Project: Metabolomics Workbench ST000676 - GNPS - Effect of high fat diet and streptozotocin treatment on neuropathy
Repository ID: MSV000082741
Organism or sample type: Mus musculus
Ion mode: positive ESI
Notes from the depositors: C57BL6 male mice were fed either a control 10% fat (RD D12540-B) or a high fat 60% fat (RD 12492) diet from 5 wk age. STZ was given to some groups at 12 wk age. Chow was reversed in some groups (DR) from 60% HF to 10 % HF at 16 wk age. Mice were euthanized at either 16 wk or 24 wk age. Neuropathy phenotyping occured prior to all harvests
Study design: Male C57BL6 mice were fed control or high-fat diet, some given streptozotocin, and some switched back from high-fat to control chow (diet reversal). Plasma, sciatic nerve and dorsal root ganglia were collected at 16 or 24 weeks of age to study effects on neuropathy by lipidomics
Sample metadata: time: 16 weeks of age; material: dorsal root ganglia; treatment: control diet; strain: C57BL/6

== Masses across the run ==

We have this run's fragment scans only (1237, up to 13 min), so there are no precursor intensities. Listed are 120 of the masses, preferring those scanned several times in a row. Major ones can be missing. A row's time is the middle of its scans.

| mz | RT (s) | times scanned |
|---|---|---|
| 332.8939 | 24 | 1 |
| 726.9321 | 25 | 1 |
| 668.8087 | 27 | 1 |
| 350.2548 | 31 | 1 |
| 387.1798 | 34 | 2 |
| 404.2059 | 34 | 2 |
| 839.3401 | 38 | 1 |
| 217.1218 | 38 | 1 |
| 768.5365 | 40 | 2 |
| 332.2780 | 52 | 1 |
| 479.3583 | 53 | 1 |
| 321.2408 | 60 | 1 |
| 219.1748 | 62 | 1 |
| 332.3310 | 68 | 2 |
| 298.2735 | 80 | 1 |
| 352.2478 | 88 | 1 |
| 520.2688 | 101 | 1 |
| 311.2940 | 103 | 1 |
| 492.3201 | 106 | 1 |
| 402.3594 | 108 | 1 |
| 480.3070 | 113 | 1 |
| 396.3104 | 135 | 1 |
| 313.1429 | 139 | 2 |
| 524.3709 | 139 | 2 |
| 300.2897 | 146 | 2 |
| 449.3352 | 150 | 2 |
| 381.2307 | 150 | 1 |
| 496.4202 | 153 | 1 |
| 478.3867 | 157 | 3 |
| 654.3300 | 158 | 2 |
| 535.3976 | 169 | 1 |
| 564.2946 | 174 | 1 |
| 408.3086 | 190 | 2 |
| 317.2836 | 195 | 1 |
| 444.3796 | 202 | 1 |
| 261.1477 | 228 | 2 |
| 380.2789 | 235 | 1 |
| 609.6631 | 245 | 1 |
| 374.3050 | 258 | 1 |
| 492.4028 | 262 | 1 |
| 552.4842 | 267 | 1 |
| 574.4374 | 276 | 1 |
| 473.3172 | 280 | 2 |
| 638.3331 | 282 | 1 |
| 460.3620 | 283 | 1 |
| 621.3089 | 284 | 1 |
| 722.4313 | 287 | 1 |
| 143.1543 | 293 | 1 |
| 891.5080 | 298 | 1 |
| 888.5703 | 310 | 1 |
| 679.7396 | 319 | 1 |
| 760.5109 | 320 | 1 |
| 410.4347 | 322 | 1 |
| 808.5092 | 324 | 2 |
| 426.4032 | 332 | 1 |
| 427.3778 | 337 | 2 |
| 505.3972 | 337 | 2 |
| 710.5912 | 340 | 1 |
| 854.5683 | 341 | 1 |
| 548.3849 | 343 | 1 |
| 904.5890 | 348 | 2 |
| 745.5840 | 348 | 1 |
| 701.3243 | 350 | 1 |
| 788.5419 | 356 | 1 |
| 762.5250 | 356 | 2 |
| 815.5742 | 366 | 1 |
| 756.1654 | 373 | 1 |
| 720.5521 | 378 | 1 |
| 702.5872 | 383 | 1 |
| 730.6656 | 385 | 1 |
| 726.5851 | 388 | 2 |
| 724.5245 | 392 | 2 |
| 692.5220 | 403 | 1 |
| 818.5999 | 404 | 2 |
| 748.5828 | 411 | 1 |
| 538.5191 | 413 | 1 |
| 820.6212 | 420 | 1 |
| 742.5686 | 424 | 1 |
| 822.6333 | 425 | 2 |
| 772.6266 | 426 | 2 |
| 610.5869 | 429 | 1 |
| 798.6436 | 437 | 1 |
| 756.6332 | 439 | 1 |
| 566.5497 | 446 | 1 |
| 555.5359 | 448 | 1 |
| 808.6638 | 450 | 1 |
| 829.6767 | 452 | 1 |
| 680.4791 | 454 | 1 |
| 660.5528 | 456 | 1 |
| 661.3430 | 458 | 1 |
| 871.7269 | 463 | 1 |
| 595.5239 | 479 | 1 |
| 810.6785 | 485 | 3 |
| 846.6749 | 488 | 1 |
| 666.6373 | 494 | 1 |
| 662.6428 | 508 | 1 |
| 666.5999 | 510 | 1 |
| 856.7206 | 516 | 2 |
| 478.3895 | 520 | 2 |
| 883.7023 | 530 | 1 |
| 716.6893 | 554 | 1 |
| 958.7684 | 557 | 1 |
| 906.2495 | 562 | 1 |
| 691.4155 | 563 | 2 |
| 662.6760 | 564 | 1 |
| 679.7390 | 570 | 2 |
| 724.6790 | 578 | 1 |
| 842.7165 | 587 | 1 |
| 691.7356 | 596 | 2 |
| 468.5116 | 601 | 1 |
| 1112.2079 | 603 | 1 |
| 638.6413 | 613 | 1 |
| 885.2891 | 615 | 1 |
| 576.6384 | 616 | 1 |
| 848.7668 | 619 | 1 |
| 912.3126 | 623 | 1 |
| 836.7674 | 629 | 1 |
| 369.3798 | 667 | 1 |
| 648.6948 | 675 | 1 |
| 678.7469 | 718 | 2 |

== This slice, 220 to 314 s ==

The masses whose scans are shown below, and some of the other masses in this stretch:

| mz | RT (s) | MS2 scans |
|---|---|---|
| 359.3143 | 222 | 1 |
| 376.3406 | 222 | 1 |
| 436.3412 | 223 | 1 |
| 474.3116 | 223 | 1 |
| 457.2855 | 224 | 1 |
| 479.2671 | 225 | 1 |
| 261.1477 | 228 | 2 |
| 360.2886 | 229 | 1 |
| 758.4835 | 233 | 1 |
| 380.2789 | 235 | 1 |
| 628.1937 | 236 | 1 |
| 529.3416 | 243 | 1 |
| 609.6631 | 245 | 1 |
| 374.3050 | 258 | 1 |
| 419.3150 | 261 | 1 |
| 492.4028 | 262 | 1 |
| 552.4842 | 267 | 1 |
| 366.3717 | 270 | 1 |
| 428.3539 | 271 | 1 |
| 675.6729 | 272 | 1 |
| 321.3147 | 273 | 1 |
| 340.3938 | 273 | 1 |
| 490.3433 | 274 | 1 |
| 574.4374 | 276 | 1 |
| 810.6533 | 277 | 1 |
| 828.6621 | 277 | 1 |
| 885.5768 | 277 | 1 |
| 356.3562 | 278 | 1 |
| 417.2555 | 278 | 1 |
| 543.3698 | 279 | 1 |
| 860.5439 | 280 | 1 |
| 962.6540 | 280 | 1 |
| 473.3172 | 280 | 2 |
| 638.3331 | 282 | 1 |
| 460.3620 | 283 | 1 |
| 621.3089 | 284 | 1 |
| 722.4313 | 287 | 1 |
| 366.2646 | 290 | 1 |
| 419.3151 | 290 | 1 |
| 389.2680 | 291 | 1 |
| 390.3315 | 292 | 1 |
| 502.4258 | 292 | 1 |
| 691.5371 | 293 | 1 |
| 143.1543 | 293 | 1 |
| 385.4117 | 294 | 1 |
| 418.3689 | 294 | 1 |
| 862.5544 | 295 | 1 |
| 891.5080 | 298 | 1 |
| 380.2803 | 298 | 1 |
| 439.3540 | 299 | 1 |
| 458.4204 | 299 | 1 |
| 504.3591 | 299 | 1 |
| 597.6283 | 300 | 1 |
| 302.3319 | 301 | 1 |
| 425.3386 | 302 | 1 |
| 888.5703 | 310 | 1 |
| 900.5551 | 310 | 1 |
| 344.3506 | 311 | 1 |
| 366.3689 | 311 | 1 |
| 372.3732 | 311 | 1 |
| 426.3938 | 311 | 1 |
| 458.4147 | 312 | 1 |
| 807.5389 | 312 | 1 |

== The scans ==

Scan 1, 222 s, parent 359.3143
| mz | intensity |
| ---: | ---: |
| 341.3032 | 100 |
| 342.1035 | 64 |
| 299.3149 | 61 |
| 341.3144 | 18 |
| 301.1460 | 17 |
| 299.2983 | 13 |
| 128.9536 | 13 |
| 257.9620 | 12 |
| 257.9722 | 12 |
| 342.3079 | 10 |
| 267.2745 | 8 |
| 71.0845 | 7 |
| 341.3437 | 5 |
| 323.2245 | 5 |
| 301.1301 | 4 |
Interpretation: Composition C21H43O4+; not identified further. This scan alone may not settle the call.

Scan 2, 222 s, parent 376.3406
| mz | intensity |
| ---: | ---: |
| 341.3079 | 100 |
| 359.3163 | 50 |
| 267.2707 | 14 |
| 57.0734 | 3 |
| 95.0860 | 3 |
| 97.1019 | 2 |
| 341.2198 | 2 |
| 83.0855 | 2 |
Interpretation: Composition C21H46NO4+; not identified further. This scan alone may not settle the call.

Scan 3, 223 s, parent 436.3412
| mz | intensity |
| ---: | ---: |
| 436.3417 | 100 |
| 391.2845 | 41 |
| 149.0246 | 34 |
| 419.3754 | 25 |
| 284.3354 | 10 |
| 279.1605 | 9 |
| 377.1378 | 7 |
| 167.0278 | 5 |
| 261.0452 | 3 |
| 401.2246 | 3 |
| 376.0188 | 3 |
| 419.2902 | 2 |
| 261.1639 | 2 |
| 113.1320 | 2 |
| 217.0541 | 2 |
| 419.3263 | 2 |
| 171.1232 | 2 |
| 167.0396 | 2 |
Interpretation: Tentative composition C26H46NO4+. This scan alone may not settle the call.

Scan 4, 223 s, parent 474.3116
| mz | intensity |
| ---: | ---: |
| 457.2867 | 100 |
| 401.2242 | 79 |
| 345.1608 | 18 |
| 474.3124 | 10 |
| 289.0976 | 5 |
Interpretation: Tentative composition C28H45NO3P+. Another ion of the same compound would help confirm this. Confidence 0.63.
Assigned peaks: 474.3124: C28H45NO3P+ (precursor); 457.2867: C28H42O3P+ (loss of NH3); 401.2242: C24H34O3P+ (loss of C4H11N); 345.1608: C20H26O3P+; 289.0976: C16H18O3P+

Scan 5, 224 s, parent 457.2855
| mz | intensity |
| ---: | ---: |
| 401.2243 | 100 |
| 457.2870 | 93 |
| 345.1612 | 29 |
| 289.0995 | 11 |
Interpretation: Likely formula C28H41O3P ([M+H]+, ion C28H42O3P+). Confidence 0.71.
Possible structures for C28H41O3P [M+H]+ (probability): 0.27 CC(C)(C)c1cc(C(C)(C)C)c2op(O)oc3c(C(C)(C)C)cc(C(C)(C)C)cc3c2c1; 0.73 something else
Assigned peaks: 457.2870: C28H42O3P+ (precursor); 401.2243: C24H34O3P+ (loss of C4H8); 345.1612: C20H26O3P+; 289.0995: C16H18O3P+

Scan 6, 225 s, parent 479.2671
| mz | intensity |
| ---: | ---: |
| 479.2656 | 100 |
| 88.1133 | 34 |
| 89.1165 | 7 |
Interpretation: Elutes with scan 5, and together they fit one molecule, C28H41O3P, as [M+H]+ there and [M+Na]+ here. That would make the ion C28H41NaO3P+.

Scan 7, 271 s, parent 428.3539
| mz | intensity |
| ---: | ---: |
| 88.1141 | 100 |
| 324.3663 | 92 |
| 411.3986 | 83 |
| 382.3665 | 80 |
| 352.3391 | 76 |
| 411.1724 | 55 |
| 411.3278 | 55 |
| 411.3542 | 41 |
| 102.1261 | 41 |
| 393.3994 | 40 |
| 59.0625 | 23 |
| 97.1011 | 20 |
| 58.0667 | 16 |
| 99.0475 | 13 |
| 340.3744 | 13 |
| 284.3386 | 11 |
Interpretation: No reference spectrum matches. Formula: undetermined. Losses from the precursor: NH3 to 411.3278. Low-mass fragments fit 97.1011 C7H13+.

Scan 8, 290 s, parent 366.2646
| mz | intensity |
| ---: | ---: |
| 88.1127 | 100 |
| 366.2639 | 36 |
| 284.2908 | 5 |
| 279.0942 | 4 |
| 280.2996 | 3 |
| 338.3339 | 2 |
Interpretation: Tentative composition C21H36NO4+. This scan alone may not settle the call. Confidence 0.65.
Assigned peaks: 366.2639: C21H36NO4+ (precursor); 88.1127: C5H14N+

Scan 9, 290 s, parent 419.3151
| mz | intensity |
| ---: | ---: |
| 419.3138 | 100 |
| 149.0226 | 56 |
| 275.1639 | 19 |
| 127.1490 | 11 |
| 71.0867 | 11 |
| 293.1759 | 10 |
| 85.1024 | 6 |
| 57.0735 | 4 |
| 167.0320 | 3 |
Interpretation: Likely Diisononyl phthalate, CC(C)CCCCCCOC(=O)c1ccccc1C(=O)OCCCCCCC(C)C or a close isomer (C26H42O4, [M+H]+). Confidence 0.76.
Assigned peaks: 419.3138: C26H43O4+ (precursor); 293.1759: C17H25O4+; 275.1639: C17H23O3+; 149.0226: C8H5O3+; 127.1490: C9H19+; 71.0867: C5H11+

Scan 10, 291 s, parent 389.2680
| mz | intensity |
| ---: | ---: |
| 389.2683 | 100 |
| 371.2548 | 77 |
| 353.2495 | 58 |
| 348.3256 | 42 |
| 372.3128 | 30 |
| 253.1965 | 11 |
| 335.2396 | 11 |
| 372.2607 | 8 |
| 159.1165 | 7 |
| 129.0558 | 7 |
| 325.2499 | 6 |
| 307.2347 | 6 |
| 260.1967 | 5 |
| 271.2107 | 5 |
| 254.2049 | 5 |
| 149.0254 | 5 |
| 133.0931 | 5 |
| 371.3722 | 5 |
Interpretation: Composition C24H37O4+; not identified further. This scan alone may not settle the call.

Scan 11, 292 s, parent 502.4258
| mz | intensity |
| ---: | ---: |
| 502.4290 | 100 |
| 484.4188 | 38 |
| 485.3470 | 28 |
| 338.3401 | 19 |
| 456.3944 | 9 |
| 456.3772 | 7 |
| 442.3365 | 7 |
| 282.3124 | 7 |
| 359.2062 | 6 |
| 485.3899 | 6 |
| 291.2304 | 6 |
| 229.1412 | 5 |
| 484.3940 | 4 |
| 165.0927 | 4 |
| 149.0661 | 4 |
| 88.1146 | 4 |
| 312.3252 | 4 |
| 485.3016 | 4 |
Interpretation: Tentative composition C32H56NO3+. This scan alone may not settle the call.

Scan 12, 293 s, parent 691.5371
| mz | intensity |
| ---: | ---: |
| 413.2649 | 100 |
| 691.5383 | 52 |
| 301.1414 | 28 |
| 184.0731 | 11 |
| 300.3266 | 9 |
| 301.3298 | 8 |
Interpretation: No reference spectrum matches. Formula candidates: C37H76N2O7P+ 0.26.

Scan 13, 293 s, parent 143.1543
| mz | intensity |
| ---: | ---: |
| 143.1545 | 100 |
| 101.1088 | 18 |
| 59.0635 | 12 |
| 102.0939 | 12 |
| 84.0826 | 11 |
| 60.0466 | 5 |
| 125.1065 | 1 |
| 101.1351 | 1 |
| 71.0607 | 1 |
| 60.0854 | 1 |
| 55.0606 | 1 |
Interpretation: Tentative composition C8H19N2+. Another ion of the same compound would help confirm this.

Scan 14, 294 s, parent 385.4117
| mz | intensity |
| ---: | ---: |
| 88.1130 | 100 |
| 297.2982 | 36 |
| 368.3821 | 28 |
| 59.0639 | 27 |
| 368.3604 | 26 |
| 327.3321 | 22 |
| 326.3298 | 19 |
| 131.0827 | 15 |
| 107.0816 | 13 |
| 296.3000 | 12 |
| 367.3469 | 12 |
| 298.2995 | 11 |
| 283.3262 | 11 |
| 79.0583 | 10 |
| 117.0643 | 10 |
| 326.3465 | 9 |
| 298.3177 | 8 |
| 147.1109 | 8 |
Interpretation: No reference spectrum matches. Formula: undetermined. Low-mass fragments fit 88.1130 C5H14N+.

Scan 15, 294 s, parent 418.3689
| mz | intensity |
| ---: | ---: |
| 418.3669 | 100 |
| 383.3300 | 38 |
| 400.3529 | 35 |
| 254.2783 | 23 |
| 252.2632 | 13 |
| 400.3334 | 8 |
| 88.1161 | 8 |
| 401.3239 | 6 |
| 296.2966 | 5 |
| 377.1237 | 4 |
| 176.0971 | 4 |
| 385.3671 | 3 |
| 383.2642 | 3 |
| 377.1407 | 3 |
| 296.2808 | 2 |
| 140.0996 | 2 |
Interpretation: Composition C27H48NO2+; not identified further. This scan alone may not settle the call.

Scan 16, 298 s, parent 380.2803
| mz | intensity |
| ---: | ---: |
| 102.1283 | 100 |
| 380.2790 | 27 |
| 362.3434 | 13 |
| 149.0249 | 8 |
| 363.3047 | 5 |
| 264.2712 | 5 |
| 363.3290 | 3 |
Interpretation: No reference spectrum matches. Formula candidates: C22H38NO4+ 0.14. Low-mass fragments fit 102.1283 C6H16N+.

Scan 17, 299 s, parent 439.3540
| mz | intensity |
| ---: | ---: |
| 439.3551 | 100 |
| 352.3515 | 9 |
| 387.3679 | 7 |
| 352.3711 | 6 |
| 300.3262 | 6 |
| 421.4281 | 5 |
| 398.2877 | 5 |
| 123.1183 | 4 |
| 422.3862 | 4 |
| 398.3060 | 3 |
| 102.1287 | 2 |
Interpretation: Tentative composition C28H48NaO2+. Another ion of the same compound would help confirm this.

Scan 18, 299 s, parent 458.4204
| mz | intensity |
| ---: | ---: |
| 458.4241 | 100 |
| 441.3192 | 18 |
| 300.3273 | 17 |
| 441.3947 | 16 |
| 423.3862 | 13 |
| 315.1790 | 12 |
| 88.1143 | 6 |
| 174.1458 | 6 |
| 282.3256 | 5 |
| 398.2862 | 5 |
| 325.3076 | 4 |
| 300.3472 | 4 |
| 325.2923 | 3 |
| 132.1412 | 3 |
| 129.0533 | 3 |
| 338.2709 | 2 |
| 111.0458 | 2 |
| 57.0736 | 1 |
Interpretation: Tentative composition C27H56NO4+. This scan alone may not settle the call.

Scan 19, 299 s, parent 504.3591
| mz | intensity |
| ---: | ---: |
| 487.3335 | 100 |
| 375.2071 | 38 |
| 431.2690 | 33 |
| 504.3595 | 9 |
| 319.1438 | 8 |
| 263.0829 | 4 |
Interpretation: Tentative composition C30H51NO3P+. Another ion of the same compound would help confirm this. Confidence 0.84.
Assigned peaks: 504.3595: C30H51NO3P+ (precursor); 487.3335: C30H48O3P+ (loss of NH3); 431.2690: C26H40O3P+ (loss of C4H11N); 375.2071: C22H32O3P+

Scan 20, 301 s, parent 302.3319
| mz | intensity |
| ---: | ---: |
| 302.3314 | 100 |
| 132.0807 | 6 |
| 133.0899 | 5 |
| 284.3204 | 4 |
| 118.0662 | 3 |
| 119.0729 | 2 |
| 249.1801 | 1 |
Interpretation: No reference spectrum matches. Formula: undetermined.

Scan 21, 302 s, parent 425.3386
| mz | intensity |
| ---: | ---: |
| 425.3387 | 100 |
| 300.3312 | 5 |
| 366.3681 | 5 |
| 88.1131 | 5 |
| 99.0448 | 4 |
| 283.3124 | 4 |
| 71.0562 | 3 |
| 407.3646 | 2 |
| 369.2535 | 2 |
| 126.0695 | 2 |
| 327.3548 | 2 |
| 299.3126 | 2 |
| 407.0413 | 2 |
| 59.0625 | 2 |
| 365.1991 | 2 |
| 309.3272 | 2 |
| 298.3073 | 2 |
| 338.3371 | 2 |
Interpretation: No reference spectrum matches. Formula: undetermined. Low-mass fragments fit 99.0448 C5H7O2+, 88.1131 C5H14N+.

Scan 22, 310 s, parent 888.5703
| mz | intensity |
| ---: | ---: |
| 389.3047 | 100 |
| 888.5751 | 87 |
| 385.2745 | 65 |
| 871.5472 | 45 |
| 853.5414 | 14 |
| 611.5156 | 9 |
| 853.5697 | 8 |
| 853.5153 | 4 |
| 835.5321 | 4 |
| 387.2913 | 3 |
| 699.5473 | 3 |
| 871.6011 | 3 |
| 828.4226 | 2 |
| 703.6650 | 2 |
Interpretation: Tentative composition C50H83NO10P+.
Assigned peaks: 888.5751: C50H83NO10P+ (precursor); 871.5472: C50H80O10P+ (loss of NH3); 853.5414: C50H78O9P+ (loss of H2O + NH3); 389.3047: C25H41O3+; 385.2745: C25H37O3+

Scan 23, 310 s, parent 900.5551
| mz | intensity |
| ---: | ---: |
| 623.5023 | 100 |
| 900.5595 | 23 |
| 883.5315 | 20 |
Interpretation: Likely formula C47H79O13P ([M+NH4]+, ion C47H83NO13P+). Confidence 0.90.
Assigned peaks: 900.5595: C47H83NO13P+ (precursor); 883.5315: C47H80O13P+ (loss of NH3)

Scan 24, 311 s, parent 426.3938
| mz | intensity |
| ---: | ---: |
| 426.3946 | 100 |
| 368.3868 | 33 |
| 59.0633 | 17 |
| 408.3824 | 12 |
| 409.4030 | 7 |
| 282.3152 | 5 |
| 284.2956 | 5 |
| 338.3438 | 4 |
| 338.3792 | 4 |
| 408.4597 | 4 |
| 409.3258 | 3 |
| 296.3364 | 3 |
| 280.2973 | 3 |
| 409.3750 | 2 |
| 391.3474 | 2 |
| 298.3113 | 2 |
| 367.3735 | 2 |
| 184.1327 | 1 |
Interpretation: Likely formula C26H51NO3 ([M+H]+, ion C26H52NO3+). Confidence 0.81.
Assigned peaks: 426.3946: C26H52NO3+ (precursor); 408.3824: C26H50NO2+ (loss of H2O); 368.3868: C24H50NO+ (loss of C2H2O2); 338.3792: C23H48N+ (loss of C3H4O3); 338.3438: C22H44NO+ (loss of C4H8O2); 298.3113: C19H40NO+; 284.2956: C18H38NO+; 282.3152: C19H40N+; 184.1327: C10H18NO2+

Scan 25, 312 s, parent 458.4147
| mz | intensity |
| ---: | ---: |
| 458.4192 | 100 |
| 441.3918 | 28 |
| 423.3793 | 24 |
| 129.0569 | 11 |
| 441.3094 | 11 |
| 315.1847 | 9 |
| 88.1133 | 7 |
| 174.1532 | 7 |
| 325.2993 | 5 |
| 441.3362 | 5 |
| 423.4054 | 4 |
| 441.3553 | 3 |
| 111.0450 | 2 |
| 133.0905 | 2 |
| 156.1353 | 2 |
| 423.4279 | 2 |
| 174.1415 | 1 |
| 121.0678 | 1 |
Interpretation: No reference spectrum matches. Formula: undetermined. Losses from the precursor: NH3 to 441.3918, H2O + NH3 to 423.3793. Low-mass fragments fit 111.0450 C6H7O2+.

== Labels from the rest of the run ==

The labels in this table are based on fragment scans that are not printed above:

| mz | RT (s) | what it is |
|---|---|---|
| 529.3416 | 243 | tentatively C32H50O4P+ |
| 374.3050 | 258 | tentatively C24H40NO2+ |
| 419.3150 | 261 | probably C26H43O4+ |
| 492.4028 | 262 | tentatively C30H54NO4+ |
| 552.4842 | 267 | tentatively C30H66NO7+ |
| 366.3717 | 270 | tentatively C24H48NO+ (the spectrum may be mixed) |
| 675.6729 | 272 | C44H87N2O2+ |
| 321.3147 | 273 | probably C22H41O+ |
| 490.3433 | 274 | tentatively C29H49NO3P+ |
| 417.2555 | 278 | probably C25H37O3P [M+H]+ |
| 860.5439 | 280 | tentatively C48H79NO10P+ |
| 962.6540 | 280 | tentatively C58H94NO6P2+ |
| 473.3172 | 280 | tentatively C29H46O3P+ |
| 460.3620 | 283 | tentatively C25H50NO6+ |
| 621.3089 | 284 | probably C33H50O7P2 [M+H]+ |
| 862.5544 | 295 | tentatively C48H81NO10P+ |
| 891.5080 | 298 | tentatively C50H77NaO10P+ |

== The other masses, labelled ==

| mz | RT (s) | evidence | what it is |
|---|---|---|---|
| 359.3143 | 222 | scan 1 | probably C21H43O4+ |
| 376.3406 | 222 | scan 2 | probably C21H46NO4+ |
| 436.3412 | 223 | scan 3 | tentatively C26H46NO4+ |
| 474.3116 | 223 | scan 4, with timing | probably [M+NH4]+ of the molecule that gives 457.2855 (C28H41O3P) |
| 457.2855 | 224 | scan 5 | probably C28H41O3P [M+H]+ |
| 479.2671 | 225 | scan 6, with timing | probably [M+Na]+ of the molecule that gives 457.2855 (C28H41O3P) |
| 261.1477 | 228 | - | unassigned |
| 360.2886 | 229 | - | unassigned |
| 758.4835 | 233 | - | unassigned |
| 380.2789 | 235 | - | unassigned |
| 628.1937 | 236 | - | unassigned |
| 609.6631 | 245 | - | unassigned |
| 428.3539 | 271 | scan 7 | unassigned |
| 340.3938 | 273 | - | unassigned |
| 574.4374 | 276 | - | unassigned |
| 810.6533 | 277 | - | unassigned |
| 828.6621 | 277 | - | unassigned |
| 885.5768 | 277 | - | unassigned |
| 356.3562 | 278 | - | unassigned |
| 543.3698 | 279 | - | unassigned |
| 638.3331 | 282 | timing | probably [M+NH4]+ of the molecule that gives 621.3089 (C33H50O7P2) |
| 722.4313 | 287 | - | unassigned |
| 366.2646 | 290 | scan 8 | tentatively C21H36NO4+ |
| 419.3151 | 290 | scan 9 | likely Diisononyl phthalate or an isomer, C26H42O4 [M+H]+, usually a lab contaminant |
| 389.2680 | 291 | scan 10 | probably C24H37O4+ |
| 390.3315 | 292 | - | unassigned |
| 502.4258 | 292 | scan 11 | tentatively C32H56NO3+ |
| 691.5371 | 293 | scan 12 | unassigned |
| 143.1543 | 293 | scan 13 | tentatively C8H19N2+ |
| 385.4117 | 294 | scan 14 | unassigned |
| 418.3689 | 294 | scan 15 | probably C27H48NO2+ |
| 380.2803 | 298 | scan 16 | unassigned |
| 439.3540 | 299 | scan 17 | tentatively C28H48NaO2+ |
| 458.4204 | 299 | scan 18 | tentatively C27H56NO4+ |
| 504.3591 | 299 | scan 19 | tentatively C30H51NO3P+ |
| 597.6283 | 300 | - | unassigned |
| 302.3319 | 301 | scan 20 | unassigned |
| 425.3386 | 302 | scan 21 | unassigned |
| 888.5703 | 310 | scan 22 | tentatively C50H83NO10P+ |
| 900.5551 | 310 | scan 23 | probably C47H79O13P [M+NH4]+ |
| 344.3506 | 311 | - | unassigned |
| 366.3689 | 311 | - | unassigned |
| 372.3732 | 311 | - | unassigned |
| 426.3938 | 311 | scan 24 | probably C26H51NO3 [M+H]+ |
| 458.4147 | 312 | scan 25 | unassigned |
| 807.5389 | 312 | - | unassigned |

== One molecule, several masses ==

- At 224 s, 3 masses probably come from one molecule, C28H41O3P: 457.2855 [M+H]+, 479.2671 [M+Na]+ and 474.3116 [M+NH4]+.
- At 284 s, 2 masses probably come from one molecule, C33H50O7P2: 621.3089 [M+H]+ and 638.3331 [M+NH4]+.